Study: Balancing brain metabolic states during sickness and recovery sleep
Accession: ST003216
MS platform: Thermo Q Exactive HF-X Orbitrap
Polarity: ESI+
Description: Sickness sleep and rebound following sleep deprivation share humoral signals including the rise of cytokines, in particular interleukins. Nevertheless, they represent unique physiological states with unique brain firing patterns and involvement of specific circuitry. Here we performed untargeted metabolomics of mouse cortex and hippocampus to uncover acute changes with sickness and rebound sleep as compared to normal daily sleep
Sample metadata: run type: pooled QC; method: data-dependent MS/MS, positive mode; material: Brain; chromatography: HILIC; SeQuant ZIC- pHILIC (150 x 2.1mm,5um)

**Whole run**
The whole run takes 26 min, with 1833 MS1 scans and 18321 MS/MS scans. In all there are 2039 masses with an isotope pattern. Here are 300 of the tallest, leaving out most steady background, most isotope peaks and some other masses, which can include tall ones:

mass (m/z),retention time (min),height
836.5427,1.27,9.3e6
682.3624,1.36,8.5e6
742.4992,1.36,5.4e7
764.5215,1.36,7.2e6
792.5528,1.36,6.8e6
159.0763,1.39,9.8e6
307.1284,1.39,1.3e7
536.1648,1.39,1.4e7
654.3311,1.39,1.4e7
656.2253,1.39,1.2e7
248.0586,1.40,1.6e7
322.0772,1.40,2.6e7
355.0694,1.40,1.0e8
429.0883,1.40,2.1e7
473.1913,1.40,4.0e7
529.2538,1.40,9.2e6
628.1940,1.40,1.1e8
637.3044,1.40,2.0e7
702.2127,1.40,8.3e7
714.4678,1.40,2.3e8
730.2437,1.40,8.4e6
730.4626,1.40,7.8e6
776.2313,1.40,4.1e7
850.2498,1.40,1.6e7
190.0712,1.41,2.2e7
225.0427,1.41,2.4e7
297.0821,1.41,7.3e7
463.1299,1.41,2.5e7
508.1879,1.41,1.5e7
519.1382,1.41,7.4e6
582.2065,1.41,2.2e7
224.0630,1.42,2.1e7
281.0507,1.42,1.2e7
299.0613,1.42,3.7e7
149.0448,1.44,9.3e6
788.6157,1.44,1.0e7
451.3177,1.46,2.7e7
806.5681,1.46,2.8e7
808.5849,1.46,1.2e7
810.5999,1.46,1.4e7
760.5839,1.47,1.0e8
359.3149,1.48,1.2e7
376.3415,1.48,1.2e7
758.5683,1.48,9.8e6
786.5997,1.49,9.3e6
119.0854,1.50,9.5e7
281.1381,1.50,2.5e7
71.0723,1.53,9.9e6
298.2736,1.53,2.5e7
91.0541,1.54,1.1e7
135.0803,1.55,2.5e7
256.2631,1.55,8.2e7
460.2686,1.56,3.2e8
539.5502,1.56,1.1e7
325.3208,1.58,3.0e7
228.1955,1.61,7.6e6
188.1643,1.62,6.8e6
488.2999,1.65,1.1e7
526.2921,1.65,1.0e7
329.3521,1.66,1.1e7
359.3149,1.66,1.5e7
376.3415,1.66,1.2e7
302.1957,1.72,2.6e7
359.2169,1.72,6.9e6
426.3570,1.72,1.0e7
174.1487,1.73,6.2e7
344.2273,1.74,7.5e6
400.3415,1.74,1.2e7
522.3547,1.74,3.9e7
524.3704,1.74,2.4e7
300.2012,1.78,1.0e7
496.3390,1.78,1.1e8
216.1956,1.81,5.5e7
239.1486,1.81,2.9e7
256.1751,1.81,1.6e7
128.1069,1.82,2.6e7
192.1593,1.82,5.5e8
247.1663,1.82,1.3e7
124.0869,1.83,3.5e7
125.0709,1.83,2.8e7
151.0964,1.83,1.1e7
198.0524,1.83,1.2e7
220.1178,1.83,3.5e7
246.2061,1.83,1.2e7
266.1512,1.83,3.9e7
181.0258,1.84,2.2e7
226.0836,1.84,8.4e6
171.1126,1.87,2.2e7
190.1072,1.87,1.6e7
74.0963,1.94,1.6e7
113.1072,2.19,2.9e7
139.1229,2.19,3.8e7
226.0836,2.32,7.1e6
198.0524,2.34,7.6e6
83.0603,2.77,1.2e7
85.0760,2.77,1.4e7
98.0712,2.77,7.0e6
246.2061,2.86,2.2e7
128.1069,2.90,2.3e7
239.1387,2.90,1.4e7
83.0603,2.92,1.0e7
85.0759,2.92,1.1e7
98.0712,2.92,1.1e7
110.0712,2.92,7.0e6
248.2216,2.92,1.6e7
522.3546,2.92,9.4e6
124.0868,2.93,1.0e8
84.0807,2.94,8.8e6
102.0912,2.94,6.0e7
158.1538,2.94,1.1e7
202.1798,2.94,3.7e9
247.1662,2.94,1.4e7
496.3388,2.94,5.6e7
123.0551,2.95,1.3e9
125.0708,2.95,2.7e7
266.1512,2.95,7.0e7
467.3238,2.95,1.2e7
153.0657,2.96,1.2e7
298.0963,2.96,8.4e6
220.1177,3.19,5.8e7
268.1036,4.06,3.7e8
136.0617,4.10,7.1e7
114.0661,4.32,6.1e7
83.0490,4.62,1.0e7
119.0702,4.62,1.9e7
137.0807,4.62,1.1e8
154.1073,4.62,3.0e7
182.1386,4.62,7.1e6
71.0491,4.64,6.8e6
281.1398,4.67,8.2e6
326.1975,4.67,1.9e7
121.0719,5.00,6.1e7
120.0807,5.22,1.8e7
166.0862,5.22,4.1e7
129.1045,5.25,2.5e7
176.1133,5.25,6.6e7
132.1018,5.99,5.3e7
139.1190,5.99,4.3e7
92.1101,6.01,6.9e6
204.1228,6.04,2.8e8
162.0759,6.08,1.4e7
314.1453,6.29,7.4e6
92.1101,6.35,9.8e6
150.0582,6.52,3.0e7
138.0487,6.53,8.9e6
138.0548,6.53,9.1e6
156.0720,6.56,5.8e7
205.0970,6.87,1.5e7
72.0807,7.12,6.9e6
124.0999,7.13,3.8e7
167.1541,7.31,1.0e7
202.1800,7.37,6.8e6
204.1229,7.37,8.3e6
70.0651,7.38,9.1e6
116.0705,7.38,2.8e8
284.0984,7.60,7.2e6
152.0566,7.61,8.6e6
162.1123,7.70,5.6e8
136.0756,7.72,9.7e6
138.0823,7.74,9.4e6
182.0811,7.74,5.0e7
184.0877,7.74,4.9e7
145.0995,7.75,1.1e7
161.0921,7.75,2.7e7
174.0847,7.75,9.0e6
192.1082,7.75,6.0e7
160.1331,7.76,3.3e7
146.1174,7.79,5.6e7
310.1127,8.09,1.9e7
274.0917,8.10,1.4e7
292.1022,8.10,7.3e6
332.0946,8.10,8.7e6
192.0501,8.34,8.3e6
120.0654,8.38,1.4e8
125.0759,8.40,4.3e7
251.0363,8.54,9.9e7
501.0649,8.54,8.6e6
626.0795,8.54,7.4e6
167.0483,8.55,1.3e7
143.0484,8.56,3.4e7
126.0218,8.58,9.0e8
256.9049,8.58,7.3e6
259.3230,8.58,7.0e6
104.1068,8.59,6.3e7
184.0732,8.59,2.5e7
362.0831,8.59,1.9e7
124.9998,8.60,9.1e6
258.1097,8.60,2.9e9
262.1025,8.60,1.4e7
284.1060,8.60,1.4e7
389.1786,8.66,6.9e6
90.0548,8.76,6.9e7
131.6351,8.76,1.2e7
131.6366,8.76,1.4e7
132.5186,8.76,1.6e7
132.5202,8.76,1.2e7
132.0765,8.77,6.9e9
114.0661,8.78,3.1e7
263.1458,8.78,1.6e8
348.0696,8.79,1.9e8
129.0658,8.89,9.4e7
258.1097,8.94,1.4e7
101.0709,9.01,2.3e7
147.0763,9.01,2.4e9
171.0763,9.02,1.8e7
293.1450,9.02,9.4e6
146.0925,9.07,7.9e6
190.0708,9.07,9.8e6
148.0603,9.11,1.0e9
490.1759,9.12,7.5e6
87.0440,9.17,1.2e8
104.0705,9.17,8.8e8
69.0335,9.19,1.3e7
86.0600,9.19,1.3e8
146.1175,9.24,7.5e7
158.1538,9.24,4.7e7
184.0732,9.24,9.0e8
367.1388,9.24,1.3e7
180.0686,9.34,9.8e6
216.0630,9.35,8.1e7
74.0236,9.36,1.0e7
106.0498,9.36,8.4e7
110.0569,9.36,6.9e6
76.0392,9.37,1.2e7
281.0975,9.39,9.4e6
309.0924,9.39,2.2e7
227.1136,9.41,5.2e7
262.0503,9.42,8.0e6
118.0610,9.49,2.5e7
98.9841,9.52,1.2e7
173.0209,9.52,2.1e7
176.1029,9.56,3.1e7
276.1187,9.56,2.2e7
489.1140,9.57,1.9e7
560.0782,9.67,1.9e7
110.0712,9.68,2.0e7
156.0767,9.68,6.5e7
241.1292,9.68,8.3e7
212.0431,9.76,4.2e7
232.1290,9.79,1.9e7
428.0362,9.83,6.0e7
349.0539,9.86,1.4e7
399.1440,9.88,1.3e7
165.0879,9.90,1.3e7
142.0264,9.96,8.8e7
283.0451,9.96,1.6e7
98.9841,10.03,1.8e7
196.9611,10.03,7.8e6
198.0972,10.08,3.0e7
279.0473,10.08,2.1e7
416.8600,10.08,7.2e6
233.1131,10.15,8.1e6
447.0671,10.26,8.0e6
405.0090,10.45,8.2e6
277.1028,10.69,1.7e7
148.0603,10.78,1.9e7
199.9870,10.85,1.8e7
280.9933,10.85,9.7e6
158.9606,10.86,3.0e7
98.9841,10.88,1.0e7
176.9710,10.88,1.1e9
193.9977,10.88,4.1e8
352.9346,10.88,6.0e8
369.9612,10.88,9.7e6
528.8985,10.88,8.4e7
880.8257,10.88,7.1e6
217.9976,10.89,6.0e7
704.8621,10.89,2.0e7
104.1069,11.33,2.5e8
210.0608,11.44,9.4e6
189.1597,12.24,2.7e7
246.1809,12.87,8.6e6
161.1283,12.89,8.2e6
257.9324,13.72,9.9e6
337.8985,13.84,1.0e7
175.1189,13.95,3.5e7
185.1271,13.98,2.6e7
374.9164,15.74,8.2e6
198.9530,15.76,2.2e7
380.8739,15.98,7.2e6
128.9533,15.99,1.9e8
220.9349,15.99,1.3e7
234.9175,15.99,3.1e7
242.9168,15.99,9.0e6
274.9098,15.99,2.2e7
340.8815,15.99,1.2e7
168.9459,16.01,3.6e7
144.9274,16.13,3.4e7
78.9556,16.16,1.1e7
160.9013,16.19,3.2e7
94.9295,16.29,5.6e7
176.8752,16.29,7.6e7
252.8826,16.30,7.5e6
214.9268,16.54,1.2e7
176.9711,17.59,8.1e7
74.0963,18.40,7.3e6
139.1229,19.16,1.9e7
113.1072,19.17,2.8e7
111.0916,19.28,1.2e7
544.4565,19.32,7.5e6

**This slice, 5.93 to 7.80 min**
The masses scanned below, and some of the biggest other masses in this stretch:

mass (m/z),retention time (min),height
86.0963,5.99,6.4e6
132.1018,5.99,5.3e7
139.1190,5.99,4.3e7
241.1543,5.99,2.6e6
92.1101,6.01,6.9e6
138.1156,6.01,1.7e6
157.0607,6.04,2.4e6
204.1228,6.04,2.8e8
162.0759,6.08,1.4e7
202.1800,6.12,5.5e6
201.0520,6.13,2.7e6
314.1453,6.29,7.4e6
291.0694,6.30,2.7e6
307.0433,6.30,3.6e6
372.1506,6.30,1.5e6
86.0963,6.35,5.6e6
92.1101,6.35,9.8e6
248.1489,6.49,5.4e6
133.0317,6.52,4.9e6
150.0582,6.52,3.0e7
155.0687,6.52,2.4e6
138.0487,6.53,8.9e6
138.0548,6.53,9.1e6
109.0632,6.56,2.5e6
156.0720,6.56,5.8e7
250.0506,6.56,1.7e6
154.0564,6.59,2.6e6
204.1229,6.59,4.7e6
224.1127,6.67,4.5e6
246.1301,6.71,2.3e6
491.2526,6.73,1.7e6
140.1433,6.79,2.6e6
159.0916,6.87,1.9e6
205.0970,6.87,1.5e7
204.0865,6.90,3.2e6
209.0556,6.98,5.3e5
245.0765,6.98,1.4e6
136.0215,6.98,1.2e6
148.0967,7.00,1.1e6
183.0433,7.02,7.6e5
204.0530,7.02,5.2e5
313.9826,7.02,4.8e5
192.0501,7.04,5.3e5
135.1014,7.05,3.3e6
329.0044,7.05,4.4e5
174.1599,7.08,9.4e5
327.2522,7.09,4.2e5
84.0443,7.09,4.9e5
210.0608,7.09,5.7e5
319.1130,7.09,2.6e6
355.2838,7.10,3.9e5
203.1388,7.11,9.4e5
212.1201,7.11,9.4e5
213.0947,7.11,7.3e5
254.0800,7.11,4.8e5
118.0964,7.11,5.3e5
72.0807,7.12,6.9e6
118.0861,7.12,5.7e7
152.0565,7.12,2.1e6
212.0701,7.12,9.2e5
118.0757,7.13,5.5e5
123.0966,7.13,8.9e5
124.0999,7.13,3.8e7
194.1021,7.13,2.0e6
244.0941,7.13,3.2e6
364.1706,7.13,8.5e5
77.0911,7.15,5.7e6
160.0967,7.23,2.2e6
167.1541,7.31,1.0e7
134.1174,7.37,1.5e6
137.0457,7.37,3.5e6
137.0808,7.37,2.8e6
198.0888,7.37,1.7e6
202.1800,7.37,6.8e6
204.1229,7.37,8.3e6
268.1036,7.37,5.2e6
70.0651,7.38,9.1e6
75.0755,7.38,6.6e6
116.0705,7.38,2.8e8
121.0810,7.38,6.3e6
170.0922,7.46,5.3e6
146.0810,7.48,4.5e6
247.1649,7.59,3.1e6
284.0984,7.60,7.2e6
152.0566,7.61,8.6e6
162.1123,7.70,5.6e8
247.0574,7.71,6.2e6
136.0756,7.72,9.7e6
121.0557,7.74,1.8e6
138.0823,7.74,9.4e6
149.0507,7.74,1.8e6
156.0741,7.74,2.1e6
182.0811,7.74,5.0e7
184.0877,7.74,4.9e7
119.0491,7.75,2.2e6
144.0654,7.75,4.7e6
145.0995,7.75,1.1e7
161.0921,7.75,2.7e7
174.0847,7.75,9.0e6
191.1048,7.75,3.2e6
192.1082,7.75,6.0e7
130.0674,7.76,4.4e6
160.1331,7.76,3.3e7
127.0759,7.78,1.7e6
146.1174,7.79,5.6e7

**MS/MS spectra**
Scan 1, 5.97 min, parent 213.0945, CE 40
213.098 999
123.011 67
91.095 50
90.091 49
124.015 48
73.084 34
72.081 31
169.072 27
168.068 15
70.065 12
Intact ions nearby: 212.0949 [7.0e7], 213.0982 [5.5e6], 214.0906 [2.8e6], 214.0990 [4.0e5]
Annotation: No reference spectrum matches. Formula: undetermined. Low-mass fragments fit 90.091 C4H12NO+. The spectrum may be mixed.

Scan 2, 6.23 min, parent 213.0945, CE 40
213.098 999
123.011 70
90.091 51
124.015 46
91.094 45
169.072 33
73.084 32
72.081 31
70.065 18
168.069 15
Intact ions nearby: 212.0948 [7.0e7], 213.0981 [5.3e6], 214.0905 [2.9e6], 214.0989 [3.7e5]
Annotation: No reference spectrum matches. Formula: undetermined. Low-mass fragments fit 90.091 C4H12NO+. The spectrum may be mixed.

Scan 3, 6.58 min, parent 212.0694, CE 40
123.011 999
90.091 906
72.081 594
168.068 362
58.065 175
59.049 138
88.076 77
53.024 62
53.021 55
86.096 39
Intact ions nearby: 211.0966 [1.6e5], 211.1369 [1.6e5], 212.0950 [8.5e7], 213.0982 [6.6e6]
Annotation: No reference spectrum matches. Candidate ion formulas, none certain: C5H14N3O4S+ 0.15. Low-mass fragments fit 90.091 C4H12NO+, 88.076 C4H10NO+, 72.081 C4H10N+, 59.049 C3H7O+, 58.065 C3H8N+. The spectrum may be mixed.

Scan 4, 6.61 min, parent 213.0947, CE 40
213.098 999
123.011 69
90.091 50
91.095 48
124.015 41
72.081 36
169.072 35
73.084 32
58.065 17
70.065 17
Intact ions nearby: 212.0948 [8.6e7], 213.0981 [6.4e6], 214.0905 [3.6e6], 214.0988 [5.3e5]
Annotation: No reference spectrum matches. Formula: undetermined. Low-mass fragments fit 90.091 C4H12NO+, 58.065 C3H8N+. The spectrum may be mixed.

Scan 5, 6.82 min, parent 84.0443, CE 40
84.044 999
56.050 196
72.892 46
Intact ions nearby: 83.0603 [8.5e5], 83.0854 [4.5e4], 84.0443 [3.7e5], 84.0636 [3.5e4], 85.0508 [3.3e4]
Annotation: The ion is C4H6NO+. Possibly formed in the source.
Peaks:
  56.050: C3H6N+ (loss of CO)
  84.044: C4H6NO+ (precursor)

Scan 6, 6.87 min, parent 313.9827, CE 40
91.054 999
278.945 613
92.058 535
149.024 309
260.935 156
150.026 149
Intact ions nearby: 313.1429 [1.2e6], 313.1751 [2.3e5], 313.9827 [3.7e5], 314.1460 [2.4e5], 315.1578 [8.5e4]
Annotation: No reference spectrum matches. Formula: undetermined. Mass differences fit H2O + NH3 to 278.945. Low-mass fragments fit 91.054 C7H7+. Often a marker: 91.054 (benzyl or tropylium); isomers are possible.

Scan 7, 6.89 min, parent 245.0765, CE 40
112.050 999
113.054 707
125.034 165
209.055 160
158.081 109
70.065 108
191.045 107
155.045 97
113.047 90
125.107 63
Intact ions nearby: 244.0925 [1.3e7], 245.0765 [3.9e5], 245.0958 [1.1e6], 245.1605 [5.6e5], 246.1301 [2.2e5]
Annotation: The ion is C9H13N2O6+. The spectrum may be mixed.

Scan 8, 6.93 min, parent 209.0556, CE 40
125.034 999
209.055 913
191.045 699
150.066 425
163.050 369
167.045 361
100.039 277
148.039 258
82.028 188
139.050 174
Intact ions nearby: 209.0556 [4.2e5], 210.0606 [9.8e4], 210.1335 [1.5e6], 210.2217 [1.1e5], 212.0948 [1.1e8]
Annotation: The ion is C9H9N2O4+.
Peaks:
  82.028: C4H4NO+ (loss of C5H5NO3)
  100.039: C4H6NO2+ (loss of C5H3NO2)
  125.034: C5H5N2O2+ (loss of C4H4O2)
  139.050: C6H7N2O2+ (loss of C3H2O2)
  148.039: C8H6NO2+ (loss of CH3NO2)
  163.050: C8H7N2O2+ (loss of CH2O2)
  167.045: C7H7N2O3+ (loss of C2H2O)
  191.045: C9H7N2O3+ (loss of H2O)
  209.055: C9H9N2O4+ (precursor)

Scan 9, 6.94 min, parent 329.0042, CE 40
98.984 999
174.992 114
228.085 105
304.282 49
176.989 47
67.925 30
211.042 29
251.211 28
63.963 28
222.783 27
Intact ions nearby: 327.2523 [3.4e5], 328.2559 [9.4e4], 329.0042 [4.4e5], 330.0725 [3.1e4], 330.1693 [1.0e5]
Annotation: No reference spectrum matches. Candidate ion formulas, none certain: C12H10O9P+ 0.10.

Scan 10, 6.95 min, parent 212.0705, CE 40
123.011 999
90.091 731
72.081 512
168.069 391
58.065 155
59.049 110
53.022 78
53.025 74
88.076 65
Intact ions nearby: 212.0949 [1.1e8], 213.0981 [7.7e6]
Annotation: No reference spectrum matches. Formula: undetermined. Low-mass fragments fit 90.091 C4H12NO+, 88.076 C4H10NO+, 72.081 C4H10N+, 59.049 C3H7O+, 58.065 C3H8N+. The spectrum may be mixed.

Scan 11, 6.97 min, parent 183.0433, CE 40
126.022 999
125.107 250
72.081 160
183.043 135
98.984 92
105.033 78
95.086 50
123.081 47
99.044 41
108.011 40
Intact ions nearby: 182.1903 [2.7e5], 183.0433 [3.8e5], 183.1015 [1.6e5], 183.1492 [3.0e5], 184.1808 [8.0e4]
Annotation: Tentatively 2-[(2-aminoacetyl)amino]ethanesulfonic acid, NCC(=O)NCCS(=O)(=O)O (C4H10N2O4S, [M+H]+). Likely class: Carboxylic acids and derivatives. The spectrum may be mixed.
Chance of each structure for C4H10N2O4S [M+H]+:
  2-[(2-aminoacetyl)amino]ethanesulfonic acid, NCC(=O)NCCS(=O)(=O)O (67%)
  not listed (33%)
Peaks:
  72.081: C4H10N+ (loss of HNO4S)
  126.022: C2H8NO3S+ (loss of C2H3NO)
  183.043: C4H11N2O4S+ (precursor)

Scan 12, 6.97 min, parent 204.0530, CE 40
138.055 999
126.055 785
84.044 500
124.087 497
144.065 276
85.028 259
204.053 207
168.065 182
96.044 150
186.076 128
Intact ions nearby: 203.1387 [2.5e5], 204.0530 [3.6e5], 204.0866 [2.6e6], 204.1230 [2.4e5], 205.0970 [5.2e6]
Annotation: The ion is C8H11KN3O+. Another ion of the same compound would help confirm this. The spectrum may be mixed.

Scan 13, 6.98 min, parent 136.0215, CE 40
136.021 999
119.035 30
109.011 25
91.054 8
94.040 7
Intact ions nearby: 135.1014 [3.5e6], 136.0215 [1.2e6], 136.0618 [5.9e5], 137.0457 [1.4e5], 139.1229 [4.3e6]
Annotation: Tentative composition C7H6NS+.

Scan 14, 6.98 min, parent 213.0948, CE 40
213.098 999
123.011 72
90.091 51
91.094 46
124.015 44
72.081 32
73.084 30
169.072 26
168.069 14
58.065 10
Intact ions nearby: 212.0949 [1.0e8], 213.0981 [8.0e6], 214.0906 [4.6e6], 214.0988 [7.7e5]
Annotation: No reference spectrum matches. Formula: undetermined. Low-mass fragments fit 90.091 C4H12NO+, 58.065 C3H8N+. The spectrum may be mixed.

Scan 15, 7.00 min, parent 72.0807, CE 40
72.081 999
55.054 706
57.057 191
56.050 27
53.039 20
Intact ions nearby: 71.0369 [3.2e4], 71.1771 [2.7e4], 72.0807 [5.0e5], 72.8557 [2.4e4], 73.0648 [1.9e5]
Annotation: The ion is C4H10N+.
Peaks:
  55.054: C4H7+ (loss of NH3)
  72.081: C4H10N+ (precursor)

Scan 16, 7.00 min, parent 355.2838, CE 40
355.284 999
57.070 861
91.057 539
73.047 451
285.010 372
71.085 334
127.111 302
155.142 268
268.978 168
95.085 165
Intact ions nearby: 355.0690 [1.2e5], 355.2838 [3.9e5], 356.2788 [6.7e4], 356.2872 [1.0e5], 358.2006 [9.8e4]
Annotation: Tentative composition C21H39O4+.
Peaks:
  57.070: C4H9+
  71.085: C5H11+
  95.085: C7H11+
  127.111: C8H15O+
  155.142: C10H19O+
  355.284: C21H39O4+ (precursor)

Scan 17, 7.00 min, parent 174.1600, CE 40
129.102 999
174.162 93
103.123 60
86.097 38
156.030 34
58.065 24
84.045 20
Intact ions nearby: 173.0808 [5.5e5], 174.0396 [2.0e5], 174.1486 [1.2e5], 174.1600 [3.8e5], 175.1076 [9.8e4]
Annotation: The ion is C8H20N3O+.
Chance of each structure for C8H19N3O [M+H]+:
  1-[3-(dimethylamino)propyl]-3-ethylurea, CCNC(=O)NCCCN(C)C (20%)
  not listed (80%)
Peaks:
  103.123: C5H15N2+ (loss of C3H5NO)
  129.102: C6H13N2O+ (loss of C2H7N)

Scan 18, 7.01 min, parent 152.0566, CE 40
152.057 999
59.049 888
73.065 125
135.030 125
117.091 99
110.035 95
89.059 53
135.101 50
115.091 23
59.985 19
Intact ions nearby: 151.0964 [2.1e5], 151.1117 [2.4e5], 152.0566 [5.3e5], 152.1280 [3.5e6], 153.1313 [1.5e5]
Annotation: The ion is C5H6N5O+. The spectrum may be mixed.

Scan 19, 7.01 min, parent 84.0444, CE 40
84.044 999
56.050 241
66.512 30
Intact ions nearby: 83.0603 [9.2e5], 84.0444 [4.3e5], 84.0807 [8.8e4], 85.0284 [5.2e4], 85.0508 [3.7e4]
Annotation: The ion is C4H6NO+. Possibly formed in the source.
Peaks:
  56.050: C3H6N+ (loss of CO)
  84.044: C4H6NO+ (precursor)

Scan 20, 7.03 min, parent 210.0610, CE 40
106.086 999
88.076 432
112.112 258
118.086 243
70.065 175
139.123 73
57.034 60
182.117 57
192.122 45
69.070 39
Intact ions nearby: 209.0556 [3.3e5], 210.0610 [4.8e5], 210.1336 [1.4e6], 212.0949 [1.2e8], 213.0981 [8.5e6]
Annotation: Tentative composition C6H12NO7+. Another ion of the same compound would help confirm this. The spectrum may be mixed.
Peaks:
  57.034: C3H5O+ (loss of C3H7NO6)
  70.065: C4H8N+ (loss of C2H4O7)
  88.076: C4H10NO+ (loss of C2H2O6)

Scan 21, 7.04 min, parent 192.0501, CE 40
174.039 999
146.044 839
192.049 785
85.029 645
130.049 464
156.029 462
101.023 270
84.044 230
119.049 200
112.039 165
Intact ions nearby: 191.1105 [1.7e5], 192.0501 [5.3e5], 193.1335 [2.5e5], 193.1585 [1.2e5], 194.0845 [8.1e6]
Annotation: The ion is C6H10NO6+.
Peaks:
  84.044: C4H6NO+ (loss of C2H4O5)
  85.029: C4H5O2+ (loss of C2H5NO4)
  101.023: C4H5O3+ (loss of C2H5NO3)
  112.039: C5H6NO2+ (loss of CH4O4)
  130.049: C5H8NO3+ (loss of CH2O3)
  146.044: C5H8NO4+ (loss of CH2O2)
  156.029: C6H6NO4+ (loss of 2 H2O)
  174.039: C6H8NO5+ (loss of H2O)
  192.049: C6H10NO6+ (precursor)

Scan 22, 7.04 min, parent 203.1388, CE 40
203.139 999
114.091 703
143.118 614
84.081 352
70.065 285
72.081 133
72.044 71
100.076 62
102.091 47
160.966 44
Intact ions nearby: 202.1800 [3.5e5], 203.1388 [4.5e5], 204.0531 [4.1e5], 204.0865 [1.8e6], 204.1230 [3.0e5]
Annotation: The ion is C9H19N2O3+.
Peaks:
  70.065: C4H8N+ (loss of C5H11NO3)
  72.044: C3H6NO+ (loss of C6H13NO2)
  72.081: C4H10N+ (loss of C5H9NO3)
  84.081: C5H10N+ (loss of C4H9NO3)
  100.076: C5H10NO+ (loss of C4H9NO2)
  102.091: C5H12NO+ (loss of C4H7NO2)
  114.091: C6H12NO+ (loss of C3H7NO2)
  143.118: C7H15N2O+ (loss of C2H4O2)
  203.139: C9H19N2O3+ (precursor)

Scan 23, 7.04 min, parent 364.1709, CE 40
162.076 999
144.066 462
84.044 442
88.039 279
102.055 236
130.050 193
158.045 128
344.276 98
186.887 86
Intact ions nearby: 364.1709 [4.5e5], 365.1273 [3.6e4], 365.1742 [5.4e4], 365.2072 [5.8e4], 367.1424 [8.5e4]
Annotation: Best formula C14H25N3O8 as [M+H]+; not identified further.
Peaks:
  84.044: C4H6NO+
  88.039: C3H6NO2+
  102.055: C4H8NO2+
  130.050: C5H8NO3+
  144.066: C6H10NO3+
  158.045: C6H8NO4+
  162.076: C6H12NO4+

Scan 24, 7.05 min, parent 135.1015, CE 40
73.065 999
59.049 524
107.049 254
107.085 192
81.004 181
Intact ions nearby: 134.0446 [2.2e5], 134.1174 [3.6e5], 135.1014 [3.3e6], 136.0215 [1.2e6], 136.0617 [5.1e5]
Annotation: Ion C6H15O3+, likely [M+H]+ of C6H14O3; structure open. Likely class: Organooxygen compounds.
Peaks:
  59.049: C3H7O+ (loss of C3H8O2)
  73.065: C4H9O+ (loss of C2H6O2)

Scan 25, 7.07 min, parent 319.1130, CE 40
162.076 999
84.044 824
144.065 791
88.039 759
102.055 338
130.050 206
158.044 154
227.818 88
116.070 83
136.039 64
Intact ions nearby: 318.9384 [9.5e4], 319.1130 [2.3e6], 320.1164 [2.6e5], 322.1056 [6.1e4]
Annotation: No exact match. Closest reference: spaglumic acid, CC(=O)NC(CC(=O)O)C(=O)NC(CCC(=O)O)C(=O)O ([M+H]+ 305.0979), shifted by +14.0157 (+CH2). That gives C12H18N2O8 ([M+H]+). Most simply one more CH2 (methylated form or homolog), position undetermined.
Peaks:
  84.044: C4H6NO+
  88.039: C3H6NO2+
  102.055: C4H8NO2+
  116.070: C5H10NO2+
  130.050: C5H8NO3+ (loss of C7H11NO5)
  136.039: C7H6NO2+ (loss of C5H13NO6)
  144.065: C6H10NO3+ (loss of C6H9NO5)
  158.044: C6H8NO4+ (loss of C6H11NO4)
  162.076: C6H12NO4+ (loss of C6H7NO4)

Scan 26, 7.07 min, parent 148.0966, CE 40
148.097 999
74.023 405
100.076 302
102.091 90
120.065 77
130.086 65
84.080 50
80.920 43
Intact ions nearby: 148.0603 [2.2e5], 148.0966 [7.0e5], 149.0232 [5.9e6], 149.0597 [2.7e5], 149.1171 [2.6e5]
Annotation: The ion is C6H14NO3+. Likely class: Carboxylic acids and derivatives.
Peaks:
  74.023: C2H4NO2+ (loss of C4H10O)
  84.080: C5H10N+ (loss of CH2O2 + H2O)
  100.076: C5H10NO+ (loss of CH4O2)
  102.091: C5H12NO+ (loss of CH2O2)
  120.065: C4H10NO3+ (loss of C2H4)
  130.086: C6H12NO2+ (loss of H2O)
  148.097: C6H14NO3+ (precursor)

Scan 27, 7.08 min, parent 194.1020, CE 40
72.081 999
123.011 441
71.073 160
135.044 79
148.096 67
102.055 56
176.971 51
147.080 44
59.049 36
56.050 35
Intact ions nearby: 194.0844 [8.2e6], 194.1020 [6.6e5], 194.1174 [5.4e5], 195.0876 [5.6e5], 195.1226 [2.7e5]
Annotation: [M+H]+ of C7H15NO5; a weak lead is CC(NCC(O)C(O)CO)C(=O)O or something close to it. Likely class: Carboxylic acids and derivatives. The spectrum may be mixed.
Chance of each structure for C7H15NO5 [M+H]+:
  CC(NCC(O)C(O)CO)C(=O)O (44%)
  CC(O)C(NC(C)C(O)O)C(=O)O (10%)
  not listed (46%)
Peaks:
  72.081: C4H10N+ (loss of C3H6O5)
  102.055: C4H8NO2+ (loss of C3H8O3)
  148.096: C6H14NO3+ (loss of CH2O2)

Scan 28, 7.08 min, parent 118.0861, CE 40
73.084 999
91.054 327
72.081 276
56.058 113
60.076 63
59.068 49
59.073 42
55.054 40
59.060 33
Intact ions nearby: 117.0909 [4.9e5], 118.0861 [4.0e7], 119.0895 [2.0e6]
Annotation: The ion is C5H12NO2+. Possibly formed in the source. Some main peaks are unassigned, so the spectrum may be mixed.

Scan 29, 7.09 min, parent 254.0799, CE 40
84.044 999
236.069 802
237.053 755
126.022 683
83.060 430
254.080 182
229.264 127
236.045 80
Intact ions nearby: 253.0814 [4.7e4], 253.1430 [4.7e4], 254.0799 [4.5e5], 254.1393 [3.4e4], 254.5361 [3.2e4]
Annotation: Ion C7H16N3O5S+, likely [M+H]+ of C7H15N3O5S; structure open. Likely class: Carboxylic acids and derivatives.
Chance of each structure for C7H15N3O5S [M+H]+:
  NC(=O)CCC(N)C(=O)NCCS(=O)(=O)O (in silico) (23%)
  not listed (77%)
Peaks:
  83.060: C4H7N2+ (loss of C3H9NO5S)
  84.044: C4H6NO+ (loss of C3H10N2O4S)
  126.022: C2H8NO3S+ (loss of C5H8N2O2)
  236.069: C7H14N3O4S+ (loss of H2O)
  237.053: C7H13N2O5S+ (loss of NH3)
  254.080: C7H16N3O5S+ (precursor)

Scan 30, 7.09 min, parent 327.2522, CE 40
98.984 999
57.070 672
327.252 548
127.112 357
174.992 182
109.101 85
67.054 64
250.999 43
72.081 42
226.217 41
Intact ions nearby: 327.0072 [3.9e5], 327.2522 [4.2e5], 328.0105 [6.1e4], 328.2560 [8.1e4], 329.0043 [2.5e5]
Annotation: The ion is C19H35O4+. Possibly formed in the source.

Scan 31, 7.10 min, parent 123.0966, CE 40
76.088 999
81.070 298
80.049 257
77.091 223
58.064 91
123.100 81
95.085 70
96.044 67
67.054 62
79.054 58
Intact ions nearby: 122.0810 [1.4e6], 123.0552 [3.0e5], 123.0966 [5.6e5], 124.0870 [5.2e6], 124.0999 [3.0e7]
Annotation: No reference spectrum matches. Formula: undetermined. The spectrum may be mixed.

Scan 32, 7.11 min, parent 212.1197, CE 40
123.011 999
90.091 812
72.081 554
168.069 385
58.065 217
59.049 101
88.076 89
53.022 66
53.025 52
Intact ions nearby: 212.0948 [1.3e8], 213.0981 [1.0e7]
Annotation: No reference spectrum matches. Formula: undetermined. Low-mass fragments fit 72.081 C4H10N+, 58.065 C3H8N+. The spectrum may be mixed.

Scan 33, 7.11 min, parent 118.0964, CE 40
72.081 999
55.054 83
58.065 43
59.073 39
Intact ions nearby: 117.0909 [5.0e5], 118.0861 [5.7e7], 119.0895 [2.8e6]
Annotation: Ion C4H12N3O+, likely [M+H]+ of C4H11N3O; structure open. The spectrum may be mixed.

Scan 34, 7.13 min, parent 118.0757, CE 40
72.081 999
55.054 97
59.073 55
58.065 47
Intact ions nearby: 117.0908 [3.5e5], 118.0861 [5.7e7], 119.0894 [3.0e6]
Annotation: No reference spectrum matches. Formula: undetermined. Low-mass fragments fit 55.054 C4H7+. The spectrum may be mixed.

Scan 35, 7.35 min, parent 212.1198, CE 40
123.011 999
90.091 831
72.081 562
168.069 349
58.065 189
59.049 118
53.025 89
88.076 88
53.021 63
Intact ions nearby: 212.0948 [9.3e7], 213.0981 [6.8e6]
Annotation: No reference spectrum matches. Formula: undetermined. Low-mass fragments fit 72.081 C4H10N+, 58.065 C3H8N+. The spectrum may be mixed.

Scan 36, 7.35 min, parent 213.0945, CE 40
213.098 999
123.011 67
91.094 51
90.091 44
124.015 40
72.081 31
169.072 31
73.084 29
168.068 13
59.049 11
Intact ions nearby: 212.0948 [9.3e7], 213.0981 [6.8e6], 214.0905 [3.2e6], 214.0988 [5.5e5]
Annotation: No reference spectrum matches. Formula: undetermined. Low-mass fragments fit 90.091 C4H12NO+, 59.049 C3H7O+. The spectrum may be mixed.

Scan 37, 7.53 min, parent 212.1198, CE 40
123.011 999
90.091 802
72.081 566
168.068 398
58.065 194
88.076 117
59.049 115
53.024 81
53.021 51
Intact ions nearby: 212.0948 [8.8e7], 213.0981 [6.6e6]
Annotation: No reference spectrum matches. Formula: undetermined. Low-mass fragments fit 72.081 C4H10N+, 58.065 C3H8N+. The spectrum may be mixed.

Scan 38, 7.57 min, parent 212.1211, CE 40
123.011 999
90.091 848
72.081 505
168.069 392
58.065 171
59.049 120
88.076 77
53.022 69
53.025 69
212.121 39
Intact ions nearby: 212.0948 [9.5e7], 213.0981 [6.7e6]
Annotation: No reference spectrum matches. Formula: undetermined. Low-mass fragments fit 72.081 C4H10N+, 58.065 C3H8N+. The spectrum may be mixed.

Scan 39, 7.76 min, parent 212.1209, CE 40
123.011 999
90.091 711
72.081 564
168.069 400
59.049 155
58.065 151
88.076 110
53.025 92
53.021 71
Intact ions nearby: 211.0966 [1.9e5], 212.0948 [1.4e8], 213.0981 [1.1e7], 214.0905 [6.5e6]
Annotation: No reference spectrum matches. Formula: undetermined. Low-mass fragments fit 72.081 C4H10N+, 58.065 C3H8N+. The spectrum may be mixed.

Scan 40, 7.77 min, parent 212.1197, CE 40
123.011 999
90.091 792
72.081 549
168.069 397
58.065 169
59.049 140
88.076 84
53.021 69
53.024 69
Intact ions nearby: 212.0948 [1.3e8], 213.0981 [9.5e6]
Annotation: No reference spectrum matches. Formula: undetermined. Low-mass fragments fit 72.081 C4H10N+, 58.065 C3H8N+. The spectrum may be mixed.

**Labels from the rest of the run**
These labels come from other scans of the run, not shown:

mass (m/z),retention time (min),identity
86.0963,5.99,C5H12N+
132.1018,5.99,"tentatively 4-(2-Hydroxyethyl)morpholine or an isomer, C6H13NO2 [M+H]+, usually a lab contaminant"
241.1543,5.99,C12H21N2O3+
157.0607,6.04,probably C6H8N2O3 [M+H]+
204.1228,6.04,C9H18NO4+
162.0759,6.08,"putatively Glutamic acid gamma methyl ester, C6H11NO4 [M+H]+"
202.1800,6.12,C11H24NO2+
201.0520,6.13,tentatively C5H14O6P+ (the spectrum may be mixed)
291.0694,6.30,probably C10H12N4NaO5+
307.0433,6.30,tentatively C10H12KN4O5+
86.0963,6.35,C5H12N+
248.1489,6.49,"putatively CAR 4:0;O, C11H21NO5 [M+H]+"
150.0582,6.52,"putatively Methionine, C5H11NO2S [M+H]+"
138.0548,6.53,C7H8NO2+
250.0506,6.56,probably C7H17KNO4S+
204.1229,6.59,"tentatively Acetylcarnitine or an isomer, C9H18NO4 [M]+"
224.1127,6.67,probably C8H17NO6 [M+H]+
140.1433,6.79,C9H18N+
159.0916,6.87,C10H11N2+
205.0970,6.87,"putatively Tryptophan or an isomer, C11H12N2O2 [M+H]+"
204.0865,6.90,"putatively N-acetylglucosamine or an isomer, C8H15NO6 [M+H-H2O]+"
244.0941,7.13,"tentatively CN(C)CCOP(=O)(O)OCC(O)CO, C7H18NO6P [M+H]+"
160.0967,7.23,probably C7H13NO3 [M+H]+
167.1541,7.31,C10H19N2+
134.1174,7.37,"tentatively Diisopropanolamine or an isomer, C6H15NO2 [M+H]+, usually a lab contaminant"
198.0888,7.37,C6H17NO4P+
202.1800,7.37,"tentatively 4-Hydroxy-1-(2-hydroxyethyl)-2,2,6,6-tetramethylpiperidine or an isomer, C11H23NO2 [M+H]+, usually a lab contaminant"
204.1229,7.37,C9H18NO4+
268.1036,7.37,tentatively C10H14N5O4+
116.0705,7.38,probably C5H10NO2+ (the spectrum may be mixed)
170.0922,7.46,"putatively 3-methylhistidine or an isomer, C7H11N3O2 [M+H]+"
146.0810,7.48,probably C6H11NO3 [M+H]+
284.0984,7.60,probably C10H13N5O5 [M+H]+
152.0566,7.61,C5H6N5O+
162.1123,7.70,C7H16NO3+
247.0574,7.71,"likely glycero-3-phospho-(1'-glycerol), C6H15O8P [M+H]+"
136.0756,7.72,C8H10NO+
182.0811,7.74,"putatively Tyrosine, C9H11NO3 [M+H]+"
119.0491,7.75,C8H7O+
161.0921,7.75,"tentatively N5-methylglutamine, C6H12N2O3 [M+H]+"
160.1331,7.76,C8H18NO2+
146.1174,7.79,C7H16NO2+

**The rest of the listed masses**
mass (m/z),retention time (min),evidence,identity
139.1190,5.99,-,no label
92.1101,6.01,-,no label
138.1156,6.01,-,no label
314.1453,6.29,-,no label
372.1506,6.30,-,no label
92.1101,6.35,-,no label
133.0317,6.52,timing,probably [M+H-NH3]+ of the molecule that gives 150.0582 (putatively Methionine)
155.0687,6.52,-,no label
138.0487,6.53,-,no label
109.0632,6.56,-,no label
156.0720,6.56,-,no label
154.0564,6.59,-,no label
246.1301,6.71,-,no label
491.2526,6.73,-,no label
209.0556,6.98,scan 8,C9H9N2O4+
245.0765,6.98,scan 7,probably C9H13N2O6+ (the spectrum may be mixed)
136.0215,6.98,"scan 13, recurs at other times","tentatively C7H6NS+ (perhaps background, or a peak's tail)"
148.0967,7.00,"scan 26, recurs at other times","C6H14NO3+ (perhaps background, or a peak's tail)"
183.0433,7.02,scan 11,"tentatively 2-[(2-aminoacetyl)amino]ethanesulfonic acid, C4H10N2O4S [M+H]+ (the spectrum may be mixed)"
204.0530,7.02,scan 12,probably C8H11KN3O+ (the spectrum may be mixed)
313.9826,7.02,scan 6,no label
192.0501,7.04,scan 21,C6H10NO6+
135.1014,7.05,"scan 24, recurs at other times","probably C6H14O3 [M+H]+ (perhaps background, or a peak's tail)"
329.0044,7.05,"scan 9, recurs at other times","no label (perhaps background, or a peak's tail)"
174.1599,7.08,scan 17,C8H20N3O+
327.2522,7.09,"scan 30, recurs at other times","probably C19H35O4+ (perhaps background, or a peak's tail)"
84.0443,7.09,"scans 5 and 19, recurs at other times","probably C4H6NO+ (perhaps background, or a peak's tail)"
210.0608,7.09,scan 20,tentatively C6H12NO7+ (the spectrum may be mixed)
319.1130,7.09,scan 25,probably C12H18N2O8 [M+H]+
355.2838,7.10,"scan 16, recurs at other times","tentatively C21H39O4+ (perhaps background, or a peak's tail)"
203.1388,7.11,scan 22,C9H19N2O3+
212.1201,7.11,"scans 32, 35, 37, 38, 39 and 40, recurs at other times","no label (perhaps background, or a peak's tail)"
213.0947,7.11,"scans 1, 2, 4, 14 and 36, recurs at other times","no label (perhaps background, or a peak's tail)"
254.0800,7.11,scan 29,probably C7H15N3O5S [M+H]+
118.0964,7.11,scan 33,probably C4H11N3O [M+H]+ (the spectrum may be mixed)
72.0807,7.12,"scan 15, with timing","C4H10N+, probably an in-source fragment of the molecule that gives 118.0861 (C5H12NO2+)"
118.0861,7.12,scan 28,probably C5H12NO2+ (the spectrum may be mixed)
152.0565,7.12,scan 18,probably C5H6N5O+ (the spectrum may be mixed)
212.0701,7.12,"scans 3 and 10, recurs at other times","no label (perhaps background, or a peak's tail)"
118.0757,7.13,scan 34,no label
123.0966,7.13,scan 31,no label
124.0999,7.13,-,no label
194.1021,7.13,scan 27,"tentatively CC(NCC(O)C(O)CO)C(=O)O or an isomer, C7H15NO5 [M+H]+ (the spectrum may be mixed)"
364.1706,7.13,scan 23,probably C14H25N3O8 [M+H]+
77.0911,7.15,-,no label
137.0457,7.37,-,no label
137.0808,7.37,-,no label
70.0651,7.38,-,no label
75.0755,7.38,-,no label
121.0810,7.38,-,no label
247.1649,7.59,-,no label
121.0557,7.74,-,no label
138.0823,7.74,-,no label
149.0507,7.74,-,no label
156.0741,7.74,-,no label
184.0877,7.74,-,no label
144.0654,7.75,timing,probably [M+H-NH3]+ of the molecule that gives 161.0921 (tentatively N5-methylglutamine)
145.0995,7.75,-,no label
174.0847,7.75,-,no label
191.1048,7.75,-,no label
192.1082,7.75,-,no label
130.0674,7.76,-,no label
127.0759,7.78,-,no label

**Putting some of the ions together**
- At 6.52 min, 2 masses probably come from one molecule, putatively Methionine (C5H11NO2S): 150.0582 [M+H]+ and 133.0317 [M+H-NH3]+.
- At 7.75 min, 2 masses probably come from one molecule, tentatively N5-methylglutamine (C6H12N2O3): 161.0921 [M+H]+ and 144.0654 [M+H-NH3]+.